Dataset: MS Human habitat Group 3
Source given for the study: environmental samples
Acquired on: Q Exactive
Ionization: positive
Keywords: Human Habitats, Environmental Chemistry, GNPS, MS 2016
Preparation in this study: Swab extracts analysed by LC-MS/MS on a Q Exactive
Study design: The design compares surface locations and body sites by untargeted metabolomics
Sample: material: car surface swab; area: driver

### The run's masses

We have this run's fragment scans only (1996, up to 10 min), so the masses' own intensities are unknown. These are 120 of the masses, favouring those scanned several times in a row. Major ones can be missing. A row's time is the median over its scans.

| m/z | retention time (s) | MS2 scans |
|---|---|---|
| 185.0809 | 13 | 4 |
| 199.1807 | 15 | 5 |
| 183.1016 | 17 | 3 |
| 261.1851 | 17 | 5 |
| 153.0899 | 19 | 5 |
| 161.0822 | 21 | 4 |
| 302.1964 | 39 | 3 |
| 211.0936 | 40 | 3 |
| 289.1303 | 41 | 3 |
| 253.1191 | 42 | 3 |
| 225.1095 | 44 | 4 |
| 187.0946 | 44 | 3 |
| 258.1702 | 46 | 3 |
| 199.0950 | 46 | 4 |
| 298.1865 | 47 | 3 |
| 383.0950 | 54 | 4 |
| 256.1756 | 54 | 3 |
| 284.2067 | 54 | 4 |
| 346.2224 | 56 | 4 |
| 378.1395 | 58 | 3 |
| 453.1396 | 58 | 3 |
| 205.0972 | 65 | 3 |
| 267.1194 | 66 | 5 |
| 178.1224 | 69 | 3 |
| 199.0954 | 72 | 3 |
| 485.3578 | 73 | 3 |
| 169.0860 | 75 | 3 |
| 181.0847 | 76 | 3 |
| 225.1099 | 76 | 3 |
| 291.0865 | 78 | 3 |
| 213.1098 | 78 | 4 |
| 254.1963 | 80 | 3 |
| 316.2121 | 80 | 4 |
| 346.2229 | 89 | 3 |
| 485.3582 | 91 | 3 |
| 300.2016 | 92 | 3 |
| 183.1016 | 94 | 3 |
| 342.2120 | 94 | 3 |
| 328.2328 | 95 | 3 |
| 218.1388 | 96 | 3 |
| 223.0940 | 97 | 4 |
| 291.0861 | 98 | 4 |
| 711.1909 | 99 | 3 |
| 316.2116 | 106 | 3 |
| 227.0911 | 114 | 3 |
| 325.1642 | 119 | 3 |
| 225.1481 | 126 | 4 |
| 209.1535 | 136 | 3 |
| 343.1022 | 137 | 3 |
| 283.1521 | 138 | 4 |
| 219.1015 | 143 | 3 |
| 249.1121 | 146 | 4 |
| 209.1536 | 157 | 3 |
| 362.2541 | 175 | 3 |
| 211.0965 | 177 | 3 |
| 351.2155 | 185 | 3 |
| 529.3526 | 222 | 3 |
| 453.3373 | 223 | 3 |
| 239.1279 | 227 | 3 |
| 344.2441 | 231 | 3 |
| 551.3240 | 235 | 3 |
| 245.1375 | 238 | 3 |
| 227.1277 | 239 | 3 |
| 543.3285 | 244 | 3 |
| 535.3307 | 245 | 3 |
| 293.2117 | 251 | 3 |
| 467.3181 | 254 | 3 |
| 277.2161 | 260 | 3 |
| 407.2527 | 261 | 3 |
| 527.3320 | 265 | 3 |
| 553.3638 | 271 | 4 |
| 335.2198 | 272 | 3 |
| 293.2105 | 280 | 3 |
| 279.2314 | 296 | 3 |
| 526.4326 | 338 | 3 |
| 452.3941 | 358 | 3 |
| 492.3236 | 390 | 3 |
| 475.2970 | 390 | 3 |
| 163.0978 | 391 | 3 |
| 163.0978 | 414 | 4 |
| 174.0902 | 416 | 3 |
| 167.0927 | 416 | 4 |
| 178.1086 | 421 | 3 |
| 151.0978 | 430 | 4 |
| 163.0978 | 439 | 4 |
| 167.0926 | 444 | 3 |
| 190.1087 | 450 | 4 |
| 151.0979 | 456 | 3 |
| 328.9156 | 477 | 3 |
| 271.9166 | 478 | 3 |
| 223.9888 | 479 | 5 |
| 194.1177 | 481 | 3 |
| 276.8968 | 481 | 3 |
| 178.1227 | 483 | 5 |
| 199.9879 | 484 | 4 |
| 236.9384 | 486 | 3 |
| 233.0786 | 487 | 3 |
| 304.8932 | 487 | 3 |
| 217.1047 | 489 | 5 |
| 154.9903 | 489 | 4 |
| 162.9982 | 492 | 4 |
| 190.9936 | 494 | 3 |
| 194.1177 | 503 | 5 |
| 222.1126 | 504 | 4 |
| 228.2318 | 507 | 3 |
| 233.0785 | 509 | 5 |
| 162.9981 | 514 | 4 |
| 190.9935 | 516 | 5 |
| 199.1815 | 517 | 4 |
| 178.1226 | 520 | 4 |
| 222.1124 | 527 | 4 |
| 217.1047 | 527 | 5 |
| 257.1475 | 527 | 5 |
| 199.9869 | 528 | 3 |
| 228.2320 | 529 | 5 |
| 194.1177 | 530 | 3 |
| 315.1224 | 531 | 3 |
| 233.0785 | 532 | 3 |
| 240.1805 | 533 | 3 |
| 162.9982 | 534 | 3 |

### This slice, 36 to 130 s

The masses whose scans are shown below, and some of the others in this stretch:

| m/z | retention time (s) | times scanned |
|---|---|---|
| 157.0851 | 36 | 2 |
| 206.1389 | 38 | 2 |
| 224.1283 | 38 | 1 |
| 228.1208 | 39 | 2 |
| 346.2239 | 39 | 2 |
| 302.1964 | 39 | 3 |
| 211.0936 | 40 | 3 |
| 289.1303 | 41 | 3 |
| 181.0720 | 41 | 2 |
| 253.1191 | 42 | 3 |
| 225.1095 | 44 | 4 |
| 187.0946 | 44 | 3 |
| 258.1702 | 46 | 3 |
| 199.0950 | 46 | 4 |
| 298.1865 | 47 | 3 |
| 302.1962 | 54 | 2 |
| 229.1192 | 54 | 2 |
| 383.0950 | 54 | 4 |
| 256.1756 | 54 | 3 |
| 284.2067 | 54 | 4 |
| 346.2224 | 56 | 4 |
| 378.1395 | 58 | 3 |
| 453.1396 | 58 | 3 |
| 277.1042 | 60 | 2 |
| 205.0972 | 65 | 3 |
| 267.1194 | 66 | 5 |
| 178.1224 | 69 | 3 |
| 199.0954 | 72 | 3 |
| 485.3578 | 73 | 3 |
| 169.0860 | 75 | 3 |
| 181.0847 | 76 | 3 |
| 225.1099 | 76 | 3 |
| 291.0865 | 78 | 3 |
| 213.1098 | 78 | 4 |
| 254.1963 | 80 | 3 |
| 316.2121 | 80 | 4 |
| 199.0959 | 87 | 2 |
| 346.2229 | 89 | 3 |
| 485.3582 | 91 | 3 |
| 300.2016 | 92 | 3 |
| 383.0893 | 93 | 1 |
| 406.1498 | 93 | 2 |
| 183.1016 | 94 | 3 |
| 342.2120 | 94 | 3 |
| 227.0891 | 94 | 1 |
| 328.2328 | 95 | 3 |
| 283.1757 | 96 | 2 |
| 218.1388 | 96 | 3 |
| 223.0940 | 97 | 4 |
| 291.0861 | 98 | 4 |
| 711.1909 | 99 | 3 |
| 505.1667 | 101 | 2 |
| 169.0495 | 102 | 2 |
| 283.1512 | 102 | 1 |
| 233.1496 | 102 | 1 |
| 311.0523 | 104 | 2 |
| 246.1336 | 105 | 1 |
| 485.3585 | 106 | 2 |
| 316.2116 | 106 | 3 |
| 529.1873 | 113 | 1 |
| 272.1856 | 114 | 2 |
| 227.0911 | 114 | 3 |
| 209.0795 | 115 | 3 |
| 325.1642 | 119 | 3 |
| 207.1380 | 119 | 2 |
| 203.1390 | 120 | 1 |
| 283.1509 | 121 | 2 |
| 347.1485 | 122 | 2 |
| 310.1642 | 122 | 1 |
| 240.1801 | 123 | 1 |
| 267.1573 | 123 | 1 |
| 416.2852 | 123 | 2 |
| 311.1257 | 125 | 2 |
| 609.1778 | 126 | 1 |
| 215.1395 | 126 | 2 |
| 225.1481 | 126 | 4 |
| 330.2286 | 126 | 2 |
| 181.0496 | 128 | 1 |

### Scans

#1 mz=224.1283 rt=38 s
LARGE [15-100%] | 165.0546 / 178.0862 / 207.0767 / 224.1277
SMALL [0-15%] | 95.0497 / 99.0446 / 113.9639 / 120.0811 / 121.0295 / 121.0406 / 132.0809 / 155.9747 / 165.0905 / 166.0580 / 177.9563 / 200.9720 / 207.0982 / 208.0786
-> Best ion formula, uncertain: C12H18NO3+. Confidence 0.85.
Annotated peaks: 120.0811 = C8H10N+; 121.0295 = C7H5O2+; 132.0809 = C9H10N+; 165.0546 = C9H9O3+; 178.0862 = C10H12NO2+; 224.1277 = C12H18NO3+ precursor

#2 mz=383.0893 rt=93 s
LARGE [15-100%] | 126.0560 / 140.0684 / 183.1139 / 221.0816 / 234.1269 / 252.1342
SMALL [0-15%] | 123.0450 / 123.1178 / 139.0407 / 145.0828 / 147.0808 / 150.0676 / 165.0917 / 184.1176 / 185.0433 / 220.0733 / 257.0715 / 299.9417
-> By mass alone: 126.0560 C6H8NO2+, 123.1178 C9H15+, 123.0450 C7H7O2+. No confident formula. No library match.

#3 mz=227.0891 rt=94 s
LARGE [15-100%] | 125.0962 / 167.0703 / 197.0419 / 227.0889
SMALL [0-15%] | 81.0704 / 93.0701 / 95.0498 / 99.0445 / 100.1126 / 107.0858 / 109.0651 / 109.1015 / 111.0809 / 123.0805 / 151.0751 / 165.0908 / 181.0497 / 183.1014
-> Likely formula C9H16O5 ([M+Na]+, ion C9H16NaO5+). Another ion of the same compound would help confirm this. Confidence 0.91.
Annotated peaks: 81.0704 = C6H9+; 93.0701 = C7H9+; 95.0498 = C6H7O+; 99.0445 = C5H7O2+; 107.0858 = C8H11+; 109.0651 = C7H9O+; 109.1015 = C8H13+; 111.0809 = C7H11O+; 123.0805 = C8H11O+; 151.0751 = C9H11O2+; 167.0703 = C9H11O3+; 197.0419 = C7H10NaO5+; 227.0889 = C9H16NaO5+ precursor

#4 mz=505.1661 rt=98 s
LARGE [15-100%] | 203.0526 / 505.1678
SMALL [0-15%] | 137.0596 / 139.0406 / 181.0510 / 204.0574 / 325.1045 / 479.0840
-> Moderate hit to Hovetrichoside A, COc1cc(C(CO)C(OC2OC(CO)C(O)C(O)C2O)c2ccc(O)c(OC)c2)ccc1O; C23H30O11 as [M+Na]+. The formula is firmer than the structure.
Annotated peaks: 137.0596 = C8H9O2+; 203.0526 = C6H12NaO6+; 325.1045 = C17H18NaO5+; 505.1678 = C23H30NaO11+ precursor

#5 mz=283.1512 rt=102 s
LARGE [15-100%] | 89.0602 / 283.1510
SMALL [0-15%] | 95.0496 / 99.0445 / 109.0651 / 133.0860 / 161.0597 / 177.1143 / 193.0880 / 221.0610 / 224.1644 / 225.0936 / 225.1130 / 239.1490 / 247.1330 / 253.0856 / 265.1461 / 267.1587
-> Best ion formula, uncertain: C13H24NaO5+.

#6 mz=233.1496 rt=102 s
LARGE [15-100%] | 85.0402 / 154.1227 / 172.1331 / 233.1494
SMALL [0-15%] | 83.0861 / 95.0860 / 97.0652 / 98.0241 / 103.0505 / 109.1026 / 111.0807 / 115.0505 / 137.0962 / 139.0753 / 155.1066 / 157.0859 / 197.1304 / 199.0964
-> Ion formula C10H21N2O4+; adduct and structure open. Confidence 0.99.
Annotated peaks: 83.0861 = C6H11+; 85.0402 = C3H5N2O+; 95.0860 = C7H11+; 97.0652 = C6H9O+; 98.0241 = C4H4NO2+; 103.0505 = C3H7N2O2+; 111.0807 = C7H11O+; 115.0505 = C4H7N2O2+; 137.0962 = C9H13O+; 139.0753 = C8H11O2+; 154.1227 = C9H16NO+; 155.1066 = C9H15O2+; 157.0859 = C8H13O3+; 172.1331 = C9H18NO2+; 233.1494 = C10H21N2O4+ precursor

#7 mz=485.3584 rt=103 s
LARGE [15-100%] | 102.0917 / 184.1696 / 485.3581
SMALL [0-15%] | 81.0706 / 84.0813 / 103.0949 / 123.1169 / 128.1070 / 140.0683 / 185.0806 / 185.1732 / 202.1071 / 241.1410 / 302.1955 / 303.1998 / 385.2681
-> Likely CC1(C)CC(OC(=O)CCC(=O)OC2CC(C)(C)N(CCO)C(C)(C)C2)CC(C)(C)N1CCO (C26H48N2O6, [M+H]+). Confidence 0.71.
Annotated peaks: 84.0813 = C5H10N+ tetrahydropyridinium (piperidine type); 102.0917 = C5H12NO+; 123.1169 = C9H15+; 128.1070 = C7H14NO+; 184.1696 = C11H22NO+ (piece *C1CC(C)(C)N(CCO)C(C)(C)C1); 202.1071 = C9H16NO4+; 302.1955 = C15H28NO5+ (piece *OC(=O)CCC(=O)OC1CC(C)(C)N(CCO)C(C)(C)C1); 485.3581 = C26H49N2O6+ precursor
Chance of each structure for C26H48N2O6 [M+H]+: 71% CC1(C)CC(OC(=O)CCC(=O)OC2CC(C)(C)N(CCO)C(C)(C)C2)CC(C)(C)N1CCO; 4% CCON1C(C)(C)CC(OC(=O)CCC(=O)OC2CC(C)(C)N(OCC)C(C)(C)C2)CC1(C)C; 25% something else

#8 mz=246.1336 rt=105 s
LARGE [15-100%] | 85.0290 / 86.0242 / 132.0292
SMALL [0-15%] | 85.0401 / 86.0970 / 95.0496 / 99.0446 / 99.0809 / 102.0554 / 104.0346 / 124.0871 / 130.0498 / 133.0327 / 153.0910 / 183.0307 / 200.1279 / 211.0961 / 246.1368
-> Likely formula C11H19NO5 ([M+H]+, ion C11H20NO5+). Confidence 0.94.
Annotated peaks: 85.0290 = C4H5O2+; 86.0242 = C3H4NO2+; 86.0970 = C5H12N+; 95.0496 = C6H7O+; 99.0809 = C6H11O+; 102.0554 = C4H8NO2+; 104.0346 = C3H6NO3+; 130.0498 = C5H8NO3+; 132.0292 = C4H6NO4+; 153.0910 = C9H13O2+; 200.1279 = C10H18NO3+; 246.1368 = C11H20NO5+ precursor
Chance of each structure for C11H19NO5 [M+H]+: 21% CCCCCC(=O)CC(NCC(=O)O)C(=O)O (in silico); 79% something else

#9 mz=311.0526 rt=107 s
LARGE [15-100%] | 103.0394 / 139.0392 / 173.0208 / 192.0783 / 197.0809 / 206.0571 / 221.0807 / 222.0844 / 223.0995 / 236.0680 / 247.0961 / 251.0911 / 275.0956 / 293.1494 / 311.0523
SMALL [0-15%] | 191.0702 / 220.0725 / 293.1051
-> Ion formula C15H12NaO6+; adduct and structure open. Another ion of the same compound would help confirm this.

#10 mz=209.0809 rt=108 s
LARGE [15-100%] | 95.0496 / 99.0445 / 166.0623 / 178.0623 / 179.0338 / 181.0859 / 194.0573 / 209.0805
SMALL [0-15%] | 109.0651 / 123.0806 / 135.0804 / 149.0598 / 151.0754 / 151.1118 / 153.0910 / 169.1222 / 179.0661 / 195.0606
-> Likely formula C11H12O4 ([M+H]+, ion C11H13O4+). Confidence 0.82.
Annotated peaks: 95.0496 = C6H7O+; 99.0445 = C5H7O2+; 109.0651 = C7H9O+; 123.0806 = C8H11O+; 135.0804 = C9H11O+; 149.0598 = C9H9O2+; 151.0754 = C9H11O2+; 153.0910 = C9H13O2+; 166.0623 = C9H10O3+•; 178.0623 = C10H10O3+•; 179.0338 = C9H7O4+; 181.0859 = C10H13O3+; 194.0573 = C10H10O4+•; 209.0805 = C11H13O4+ precursor
Chance of each structure for C11H12O4 [M+H]+: 21% 4,6,7-trimethoxy-1-benzofuran, COc1cc(OC)c2ccoc2c1OC; 4% 4,5,7-trimethoxy-2-benzofuran, COc1cc(OC)c2cocc2c1OC; 4% 4,5,6-trimethoxy-1-benzofuran, COc1cc2occc2c(OC)c1OC; 71% something else

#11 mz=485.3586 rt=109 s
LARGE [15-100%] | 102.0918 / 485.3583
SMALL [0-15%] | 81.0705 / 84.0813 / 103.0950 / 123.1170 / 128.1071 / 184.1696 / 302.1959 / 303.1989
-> Likely CC1(C)CC(OC(=O)CCC(=O)OC2CC(C)(C)N(CCO)C(C)(C)C2)CC(C)(C)N1CCO (C26H48N2O6, [M+H]+). Confidence 0.72.
Annotated peaks: 84.0813 = C5H10N+ tetrahydropyridinium (piperidine type); 102.0918 = C5H12NO+; 123.1170 = C9H15+; 128.1071 = C7H14NO+; 184.1696 = C11H22NO+ (piece *C1CC(C)(C)N(CCO)C(C)(C)C1); 302.1959 = C15H28NO5+ (piece *OC(=O)CCC(=O)OC1CC(C)(C)N(CCO)C(C)(C)C1); 485.3583 = C26H49N2O6+ precursor
Chance of each structure for C26H48N2O6 [M+H]+: 72% CC1(C)CC(OC(=O)CCC(=O)OC2CC(C)(C)N(CCO)C(C)(C)C2)CC(C)(C)N1CCO; 4% CCON1C(C)(C)CC(OC(=O)CCC(=O)OC2CC(C)(C)N(OCC)C(C)(C)C2)CC1(C)C; 24% something else

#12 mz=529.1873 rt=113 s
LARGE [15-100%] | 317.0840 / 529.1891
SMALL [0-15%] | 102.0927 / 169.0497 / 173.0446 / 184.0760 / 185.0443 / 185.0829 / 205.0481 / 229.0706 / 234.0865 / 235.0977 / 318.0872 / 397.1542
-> Likely formula C22H34O13 ([M+Na]+, ion C22H34NaO13+). Confidence 0.93.
Annotated peaks: 205.0481 = C9H10NaO4+; 229.0706 = C10H13O6+; 234.0865 = C11H15NaO4+•; 235.0977 = C13H15O4+; 317.0840 = C11H18NaO9+; 529.1891 = C22H34NaO13+ precursor

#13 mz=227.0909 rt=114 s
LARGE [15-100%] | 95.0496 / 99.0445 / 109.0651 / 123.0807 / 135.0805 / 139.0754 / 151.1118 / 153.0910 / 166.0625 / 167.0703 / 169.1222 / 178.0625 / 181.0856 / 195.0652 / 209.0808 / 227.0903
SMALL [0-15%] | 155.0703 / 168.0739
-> Ion formula C11H15O5+; adduct and structure open. Confidence 1.00.
Annotated peaks: 95.0496 = C6H7O+; 99.0445 = C5H7O2+; 109.0651 = C7H9O+; 123.0807 = C8H11O+; 135.0805 = C9H11O+; 139.0754 = C8H11O2+; 153.0910 = C9H13O2+; 155.0703 = C8H11O3+; 166.0625 = C9H10O3+•; 167.0703 = C9H11O3+; 178.0625 = C10H10O3+•; 181.0856 = C10H13O3+; 195.0652 = C10H11O4+; 209.0808 = C11H13O4+; 227.0903 = C11H15O5+ precursor

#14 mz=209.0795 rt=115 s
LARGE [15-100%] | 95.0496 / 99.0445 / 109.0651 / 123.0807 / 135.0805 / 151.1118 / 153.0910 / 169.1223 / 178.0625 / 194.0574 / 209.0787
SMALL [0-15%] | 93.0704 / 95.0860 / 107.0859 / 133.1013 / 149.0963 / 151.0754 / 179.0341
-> Precursor loses C2H2O3 to 135.0805. By mass alone: 123.0807 C8H11O+, 109.0651 C7H9O+, 107.0859 C8H11+, 99.0445 C5H7O2+, 95.0860 C7H11+, 95.0496 C6H7O+, 93.0704 C7H9+. No confident formula. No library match.

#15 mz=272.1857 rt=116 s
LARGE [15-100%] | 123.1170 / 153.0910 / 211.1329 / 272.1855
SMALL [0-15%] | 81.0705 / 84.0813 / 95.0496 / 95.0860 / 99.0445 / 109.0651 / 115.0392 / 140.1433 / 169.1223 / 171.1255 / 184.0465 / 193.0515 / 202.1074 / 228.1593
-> Best ion formula, uncertain: C14H26NO4+. Confidence 0.81.
Annotated peaks: 81.0705 = C6H9+; 84.0813 = C5H10N+; 95.0496 = C6H7O+; 95.0860 = C7H11+; 99.0445 = C5H7O2+; 109.0651 = C7H9O+; 115.0392 = C5H7O3+; 123.1170 = C9H15+; 140.1433 = C9H18N+; 153.0910 = C9H13O2+; 169.1223 = C10H17O2+; 202.1074 = C9H16NO4+; 211.1329 = C12H19O3+; 228.1593 = C12H22NO3+; 272.1855 = C14H26NO4+ precursor

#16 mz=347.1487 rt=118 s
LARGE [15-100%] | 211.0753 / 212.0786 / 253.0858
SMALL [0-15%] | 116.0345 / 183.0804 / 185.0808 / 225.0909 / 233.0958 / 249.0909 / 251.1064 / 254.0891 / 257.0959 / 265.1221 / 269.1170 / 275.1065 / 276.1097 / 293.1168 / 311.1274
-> Tentatively Oc1ccc2cc1-c1cc(ccc1O)CC(O)C(O)CC(O)C(O)C2 or a related isomer (C19H22O6, [M+H]+). Confidence 0.51.
Annotated peaks: 185.0808 = C9H13O4+; 211.0753 = C14H11O2+; 225.0909 = C15H13O2+; 251.1064 = C17H15O2+; 253.0858 = C16H13O3+; 257.0959 = C19H13O+; 269.1170 = C17H17O3+; 275.1065 = C19H15O2+; 293.1168 = C19H17O3+; 311.1274 = C19H19O4+
Chance of each structure for C19H22O6 [M+H]+: 35% Oc1ccc2cc1-c1cc(ccc1O)CC(O)C(O)CC(O)C(O)C2; 11% Oc1ccc2cc1-c1cc(ccc1O)CC(O)C(O)C(O)CC(O)C2; 54% something else

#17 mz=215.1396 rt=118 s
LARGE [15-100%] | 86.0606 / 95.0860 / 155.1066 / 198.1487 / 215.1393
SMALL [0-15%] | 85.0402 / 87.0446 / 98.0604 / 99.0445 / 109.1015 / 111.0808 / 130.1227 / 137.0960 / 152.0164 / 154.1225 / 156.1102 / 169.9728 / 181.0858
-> Tentatively Dethiobiotin, CC1NC(=O)NC1CCCCCC(=O)O (C10H18N2O3, [M+H]+). Confidence 0.61.
Annotated peaks: 85.0402 = C3H5N2O+; 86.0606 = C4H8NO+; 87.0446 = C4H7O2+; 95.0860 = C7H11+; 98.0604 = C5H8NO+; 99.0445 = C5H7O2+; 109.1015 = C8H13+; 130.1227 = C7H16NO+; 137.0960 = C9H13O+; 154.1225 = C9H16NO+; 155.1066 = C9H15O2+; 215.1393 = C10H19N2O3+ precursor
Chance of each structure for C10H18N2O3 [M+H]+: 61% Dethiobiotin, CC1NC(=O)NC1CCCCCC(=O)O; 39% something else

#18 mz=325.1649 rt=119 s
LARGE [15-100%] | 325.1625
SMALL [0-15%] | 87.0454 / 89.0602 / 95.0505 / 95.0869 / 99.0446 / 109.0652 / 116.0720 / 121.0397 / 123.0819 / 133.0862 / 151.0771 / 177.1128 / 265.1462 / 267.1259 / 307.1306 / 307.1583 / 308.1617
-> By mass alone: 109.0652 C7H9O+, 99.0446 C5H7O2+, 89.0602 C4H9O2+. Often a marker: 89.0602 (polyethylene glycol unit); isomers are possible. No confident formula. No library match.

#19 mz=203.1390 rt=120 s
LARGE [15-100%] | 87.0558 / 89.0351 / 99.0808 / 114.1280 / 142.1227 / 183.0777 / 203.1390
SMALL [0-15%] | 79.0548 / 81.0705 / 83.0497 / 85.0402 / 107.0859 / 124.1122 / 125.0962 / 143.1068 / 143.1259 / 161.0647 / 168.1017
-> Ion formula C9H19N2O3+; adduct and structure open. Confidence 0.99.
Annotated peaks: 79.0548 = C6H7+; 81.0705 = C6H9+; 83.0497 = C5H7O+; 85.0402 = C3H5N2O+; 87.0558 = C3H7N2O+; 89.0351 = C2H5N2O2+; 99.0808 = C6H11O+; 107.0859 = C8H11+; 114.1280 = C7H16N+; 124.1122 = C8H14N+; 142.1227 = C8H16NO+; 143.1068 = C8H15O2+; 168.1017 = C9H14NO2+; 203.1390 = C9H19N2O3+ precursor

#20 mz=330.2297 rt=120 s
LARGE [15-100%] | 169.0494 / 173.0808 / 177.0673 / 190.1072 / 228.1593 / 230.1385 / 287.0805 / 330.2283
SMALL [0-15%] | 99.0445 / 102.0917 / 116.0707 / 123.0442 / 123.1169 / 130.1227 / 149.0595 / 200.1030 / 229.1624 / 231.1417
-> Best ion formula, uncertain: C17H32NO5+. Confidence 0.64.
Annotated peaks: 99.0445 = C5H7O2+; 102.0917 = C5H12NO+; 116.0707 = C5H10NO2+; 123.0442 = C7H7O2+; 123.1169 = C9H15+; 130.1227 = C7H16NO+; 149.0595 = C9H9O2+; 169.0494 = C8H9O4+; 173.0808 = C8H13O4+; 190.1072 = C8H16NO4+; 228.1593 = C12H22NO3+; 230.1385 = C11H20NO4+; 330.2283 = C17H32NO5+ precursor

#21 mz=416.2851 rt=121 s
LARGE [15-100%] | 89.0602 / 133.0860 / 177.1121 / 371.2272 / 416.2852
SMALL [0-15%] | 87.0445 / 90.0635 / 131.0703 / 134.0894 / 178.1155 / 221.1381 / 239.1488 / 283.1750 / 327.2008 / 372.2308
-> Likely formula C18H38O9 ([M+NH4]+, ion C18H42NO9+). Confidence 0.84.
Annotated peaks: 89.0602 = C4H9O2+; 177.1121 = C8H17O4+; 221.1381 = C10H21O5+; 283.1750 = C12H27O7+; 327.2008 = C14H31O8+; 371.2272 = C16H35O9+; 416.2852 = C18H42NO9+ precursor
Chance of each structure for C18H38O9 [M+NH4]+: 41% 3,6,9,12,15,18,21,24-octaoxahexacosan-1-ol, CCOCCOCCOCCOCCOCCOCCOCCOCCO; 59% something else

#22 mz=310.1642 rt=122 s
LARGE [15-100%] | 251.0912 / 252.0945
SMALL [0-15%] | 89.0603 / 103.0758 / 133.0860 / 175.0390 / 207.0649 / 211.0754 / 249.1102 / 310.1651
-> [M]+ of Sinapine (C16H24NO5); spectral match. COc1cc(C=CC(=O)OCC[N+](C)(C)C)cc(OC)c1O.
Annotated peaks: 207.0649 = C11H11O4+ (piece *C(=O)C=Cc1cc(OC)c(O)c(OC)c1); 251.0912 = C13H15O5+ (piece *CCOC(=O)C=Cc1cc(OC)c(O)c(OC)c1); 310.1651 = C16H24NO5+ precursor

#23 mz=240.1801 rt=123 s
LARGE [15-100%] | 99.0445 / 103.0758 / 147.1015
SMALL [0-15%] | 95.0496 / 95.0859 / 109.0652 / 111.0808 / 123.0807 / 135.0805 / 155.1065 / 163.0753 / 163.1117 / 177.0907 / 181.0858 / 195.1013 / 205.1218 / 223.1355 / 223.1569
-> Likely Tetraglyme, COCCOCCOCCOCCOC (C10H22O5, [M+NH4]+). Confidence 0.85.
Annotated peaks: 95.0496 = C6H7O+; 95.0859 = C7H11+; 99.0445 = C5H7O2+; 103.0758 = C5H11O2+ (piece *CCOCCOC); 109.0652 = C7H9O+; 111.0808 = C7H11O+; 123.0807 = C8H11O+; 147.1015 = C7H15O3+ (piece *CCOCCOCCOC); 155.1065 = C9H15O2+
Chance of each structure for C10H22O5 [M+NH4]+: 85% Tetraglyme, COCCOCCOCCOCCOC; 15% something else

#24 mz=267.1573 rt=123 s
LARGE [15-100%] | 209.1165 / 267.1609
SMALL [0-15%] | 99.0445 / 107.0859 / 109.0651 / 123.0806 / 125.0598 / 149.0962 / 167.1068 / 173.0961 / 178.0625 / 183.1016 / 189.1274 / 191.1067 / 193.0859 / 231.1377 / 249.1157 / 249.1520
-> Precursor loses 2 H2O to 231.1377. By mass alone: 99.0445 C5H7O2+. No confident formula. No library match.

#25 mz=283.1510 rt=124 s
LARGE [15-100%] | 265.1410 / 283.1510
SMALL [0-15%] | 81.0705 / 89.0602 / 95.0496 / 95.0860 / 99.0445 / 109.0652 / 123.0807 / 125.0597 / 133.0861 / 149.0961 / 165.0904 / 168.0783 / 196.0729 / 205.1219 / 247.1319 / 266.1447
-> Likely formula C13H24O5 ([M+Na]+, ion C13H24NaO5+). Confidence 0.83.
Annotated peaks: 81.0705 = C6H9+; 89.0602 = C4H9O2+; 95.0496 = C6H7O+; 95.0860 = C7H11+; 99.0445 = C5H7O2+; 109.0652 = C7H9O+; 123.0807 = C8H11O+; 125.0597 = C7H9O2+; 149.0961 = C10H13O+; 165.0904 = C10H13O2+; 205.1219 = C13H17O2+; 265.1410 = C13H22NaO4+; 283.1510 = C13H24NaO5+ precursor

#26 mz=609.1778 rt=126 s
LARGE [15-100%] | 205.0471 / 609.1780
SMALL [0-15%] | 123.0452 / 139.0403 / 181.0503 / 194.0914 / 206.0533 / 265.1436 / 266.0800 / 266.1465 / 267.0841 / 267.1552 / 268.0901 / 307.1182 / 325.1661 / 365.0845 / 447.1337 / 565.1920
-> Likely formula C26H34O15 ([M+Na]+, ion C26H34NaO15+). Confidence 0.97. Class: Tannins.
Annotated peaks: 123.0452 = C7H7O2+; 181.0503 = C9H9O4+; 205.0471 = C9H10NaO4+; 265.1436 = C15H21O4+; 267.0841 = C11H16NaO6+; 307.1182 = C16H19O6+; 325.1661 = C17H25O6+; 365.0845 = C15H18NaO9+; 565.1920 = C25H34NaO13+; 609.1780 = C26H34NaO15+ precursor
Chance of each structure for C26H34O15 [M+Na]+: 31% COc1cc(C(=O)OCC2OC(OC(CO)C(O)c3cc(OC)c(O)c(OC)c3)C(O)C(O)C2O)cc(OC)c1O; 11% COc1cc(C(=O)OCC2OC(Oc3c(OC)cc(C(O)C(O)CO)cc3OC)C(O)C(O)C2O)cc(OC)c1O (in silico); 58% something else

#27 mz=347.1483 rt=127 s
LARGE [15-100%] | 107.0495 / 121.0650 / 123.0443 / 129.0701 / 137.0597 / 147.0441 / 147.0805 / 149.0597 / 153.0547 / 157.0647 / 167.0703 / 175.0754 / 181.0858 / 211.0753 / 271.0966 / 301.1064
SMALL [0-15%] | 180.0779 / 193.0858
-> Ion formula C19H23O6+; adduct and structure open. Confidence 1.00.
Annotated peaks: 107.0495 = C7H7O+; 121.0650 = C8H9O+; 123.0443 = C7H7O2+; 129.0701 = C10H9+; 137.0597 = C8H9O2+; 147.0441 = C9H7O2+; 147.0805 = C10H11O+; 149.0597 = C9H9O2+; 153.0547 = C8H9O3+; 157.0647 = C11H9O+; 167.0703 = C9H11O3+; 175.0754 = C11H11O2+; 180.0779 = C10H12O3+•; 181.0858 = C10H13O3+; 193.0858 = C11H13O3+; 211.0753 = C14H11O2+; 271.0966 = C16H15O4+; 301.1064 = C17H17O5+

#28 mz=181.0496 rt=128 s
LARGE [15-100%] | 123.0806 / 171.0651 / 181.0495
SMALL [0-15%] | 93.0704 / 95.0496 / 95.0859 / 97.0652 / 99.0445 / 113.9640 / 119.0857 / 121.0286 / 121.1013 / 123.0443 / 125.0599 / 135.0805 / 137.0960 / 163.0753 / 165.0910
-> Ion formula C9H9O4+; adduct and structure open.

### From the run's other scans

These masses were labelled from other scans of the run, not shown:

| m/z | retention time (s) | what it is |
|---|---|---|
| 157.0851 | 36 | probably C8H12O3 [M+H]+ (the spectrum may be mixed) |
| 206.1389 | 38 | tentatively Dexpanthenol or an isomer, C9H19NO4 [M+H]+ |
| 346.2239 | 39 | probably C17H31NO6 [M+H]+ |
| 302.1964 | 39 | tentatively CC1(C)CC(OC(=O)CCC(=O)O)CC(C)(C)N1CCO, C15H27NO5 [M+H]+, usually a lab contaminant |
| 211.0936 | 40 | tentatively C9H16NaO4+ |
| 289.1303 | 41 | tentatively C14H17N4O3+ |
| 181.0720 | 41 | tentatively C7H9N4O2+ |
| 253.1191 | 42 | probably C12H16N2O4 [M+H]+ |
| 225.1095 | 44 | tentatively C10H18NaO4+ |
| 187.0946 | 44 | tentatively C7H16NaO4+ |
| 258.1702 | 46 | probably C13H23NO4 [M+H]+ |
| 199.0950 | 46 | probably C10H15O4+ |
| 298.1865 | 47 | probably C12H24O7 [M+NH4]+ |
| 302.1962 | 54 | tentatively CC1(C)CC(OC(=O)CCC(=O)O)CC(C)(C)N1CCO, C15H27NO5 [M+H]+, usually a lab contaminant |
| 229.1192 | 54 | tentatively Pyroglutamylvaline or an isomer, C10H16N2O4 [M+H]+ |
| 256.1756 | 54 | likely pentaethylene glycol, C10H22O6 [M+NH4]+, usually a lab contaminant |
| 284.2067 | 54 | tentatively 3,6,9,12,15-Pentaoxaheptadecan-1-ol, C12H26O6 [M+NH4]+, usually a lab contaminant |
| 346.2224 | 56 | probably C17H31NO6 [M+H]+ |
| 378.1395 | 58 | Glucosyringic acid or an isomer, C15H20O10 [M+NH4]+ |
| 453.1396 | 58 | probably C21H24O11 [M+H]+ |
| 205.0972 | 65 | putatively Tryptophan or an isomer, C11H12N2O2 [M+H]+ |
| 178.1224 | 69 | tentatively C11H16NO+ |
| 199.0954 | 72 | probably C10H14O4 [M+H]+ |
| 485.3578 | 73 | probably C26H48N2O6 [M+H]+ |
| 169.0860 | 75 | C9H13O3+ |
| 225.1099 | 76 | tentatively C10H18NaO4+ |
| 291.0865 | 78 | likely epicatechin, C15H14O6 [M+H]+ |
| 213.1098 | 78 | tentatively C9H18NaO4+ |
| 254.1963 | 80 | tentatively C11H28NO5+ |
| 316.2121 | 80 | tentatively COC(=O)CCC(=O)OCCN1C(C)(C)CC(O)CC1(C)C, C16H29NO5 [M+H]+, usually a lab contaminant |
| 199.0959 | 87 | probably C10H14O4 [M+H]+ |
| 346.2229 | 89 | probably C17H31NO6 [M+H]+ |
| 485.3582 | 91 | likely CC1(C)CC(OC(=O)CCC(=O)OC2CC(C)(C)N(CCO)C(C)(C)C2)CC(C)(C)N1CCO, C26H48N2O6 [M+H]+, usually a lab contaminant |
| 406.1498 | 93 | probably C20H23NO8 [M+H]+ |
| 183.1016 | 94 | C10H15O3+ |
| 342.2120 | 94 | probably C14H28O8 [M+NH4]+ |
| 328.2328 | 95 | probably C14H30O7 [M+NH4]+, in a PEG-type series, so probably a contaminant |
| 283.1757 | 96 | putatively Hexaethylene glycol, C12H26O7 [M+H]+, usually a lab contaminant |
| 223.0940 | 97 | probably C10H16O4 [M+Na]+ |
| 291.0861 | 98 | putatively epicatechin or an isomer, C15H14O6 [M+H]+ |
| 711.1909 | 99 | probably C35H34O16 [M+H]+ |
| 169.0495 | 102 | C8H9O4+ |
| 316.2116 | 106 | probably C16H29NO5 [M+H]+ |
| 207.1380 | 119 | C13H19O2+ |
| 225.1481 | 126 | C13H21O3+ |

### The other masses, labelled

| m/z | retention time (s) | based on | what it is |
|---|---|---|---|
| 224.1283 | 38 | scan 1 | tentatively C12H18NO3+ |
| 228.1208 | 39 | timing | probably [M+Na]+ of the molecule that gives 206.1389 (tentatively Dexpanthenol or an isomer) |
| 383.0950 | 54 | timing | probably [M+Na]+ of the molecule that gives 378.1395 (Glucosyringic acid or an isomer) |
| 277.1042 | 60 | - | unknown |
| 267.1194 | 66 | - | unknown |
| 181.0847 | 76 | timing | probably [M+H-H2O]+ of the molecule that gives 199.0954 (C10H14O4) |
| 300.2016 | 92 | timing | probably [M+NH4]+ of the molecule that gives 283.1757 (putatively Hexaethylene glycol), usually a lab contaminant |
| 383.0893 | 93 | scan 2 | unknown |
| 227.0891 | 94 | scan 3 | probably C9H16O5 [M+Na]+ |
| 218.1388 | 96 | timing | probably [M+NH4]+ of the molecule that gives 223.0940 (C10H16O4) |
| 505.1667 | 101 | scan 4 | tentatively Hovetrichoside A or an isomer, C23H30O11 [M+Na]+ |
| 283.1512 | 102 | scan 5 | tentatively C13H24NaO5+ |
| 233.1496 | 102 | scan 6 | C10H21N2O4+ |
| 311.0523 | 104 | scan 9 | probably C15H12NaO6+ |
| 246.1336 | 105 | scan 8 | probably C11H19NO5 [M+H]+ |
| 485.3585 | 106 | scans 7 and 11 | likely CC1(C)CC(OC(=O)CCC(=O)OC2CC(C)(C)N(CCO)C(C)(C)C2)CC(C)(C)N1CCO, C26H48N2O6 [M+H]+, usually a lab contaminant |
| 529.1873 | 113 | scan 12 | probably C22H34O13 [M+Na]+ |
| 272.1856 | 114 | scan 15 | tentatively C14H26NO4+ |
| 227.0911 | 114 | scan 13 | C11H15O5+ |
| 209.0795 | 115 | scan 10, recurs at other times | probably C11H12O4 [M+H]+ (perhaps background, or a peak's tail) |
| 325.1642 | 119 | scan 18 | unknown |
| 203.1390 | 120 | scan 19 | C9H19N2O3+ |
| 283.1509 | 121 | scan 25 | probably C13H24O5 [M+Na]+ |
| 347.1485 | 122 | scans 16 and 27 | tentatively Oc1ccc2cc1-c1cc(ccc1O)CC(O)C(O)CC(O)C(O)C2 or an isomer, C19H22O6 [M+H]+ |
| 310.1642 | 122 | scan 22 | putatively Sinapine, C16H24NO5 [M]+ |
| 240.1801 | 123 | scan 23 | likely Tetraglyme, C10H22O5 [M+NH4]+, usually a lab contaminant |
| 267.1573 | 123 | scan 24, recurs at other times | unknown (perhaps background, or a peak's tail) |
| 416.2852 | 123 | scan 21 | probably C18H38O9 [M+NH4]+, in a PEG-type series, so probably a contaminant |
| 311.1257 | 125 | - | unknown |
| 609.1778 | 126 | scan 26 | probably C26H34O15 [M+Na]+ |
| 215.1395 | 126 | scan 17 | tentatively Dethiobiotin, C10H18N2O3 [M+H]+ |
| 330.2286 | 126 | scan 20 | tentatively C17H32NO5+ |
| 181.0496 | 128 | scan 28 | probably C9H9O4+ |

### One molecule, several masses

- At 38 s, 2 masses probably come from one molecule, tentatively Dexpanthenol or an isomer (C9H19NO4): 206.1389 [M+H]+ and 228.1208 [M+Na]+.
- At 58 s, 2 masses probably come from one molecule, Glucosyringic acid or an isomer (C15H20O10): 378.1395 [M+NH4]+ and 383.0950 [M+Na]+.
- At 72 s, 2 masses probably come from one molecule, C10H14O4: 199.0954 [M+H]+ and 181.0847 [M+H-H2O]+.
- At 96 s, 2 masses probably come from one molecule, putatively Hexaethylene glycol (C12H26O7), usually a lab contaminant: 283.1757 [M+H]+ and 300.2016 [M+NH4]+.
- At 97 s, 2 masses probably come from one molecule, C10H16O4: 223.0940 [M+Na]+ and 218.1388 [M+NH4]+.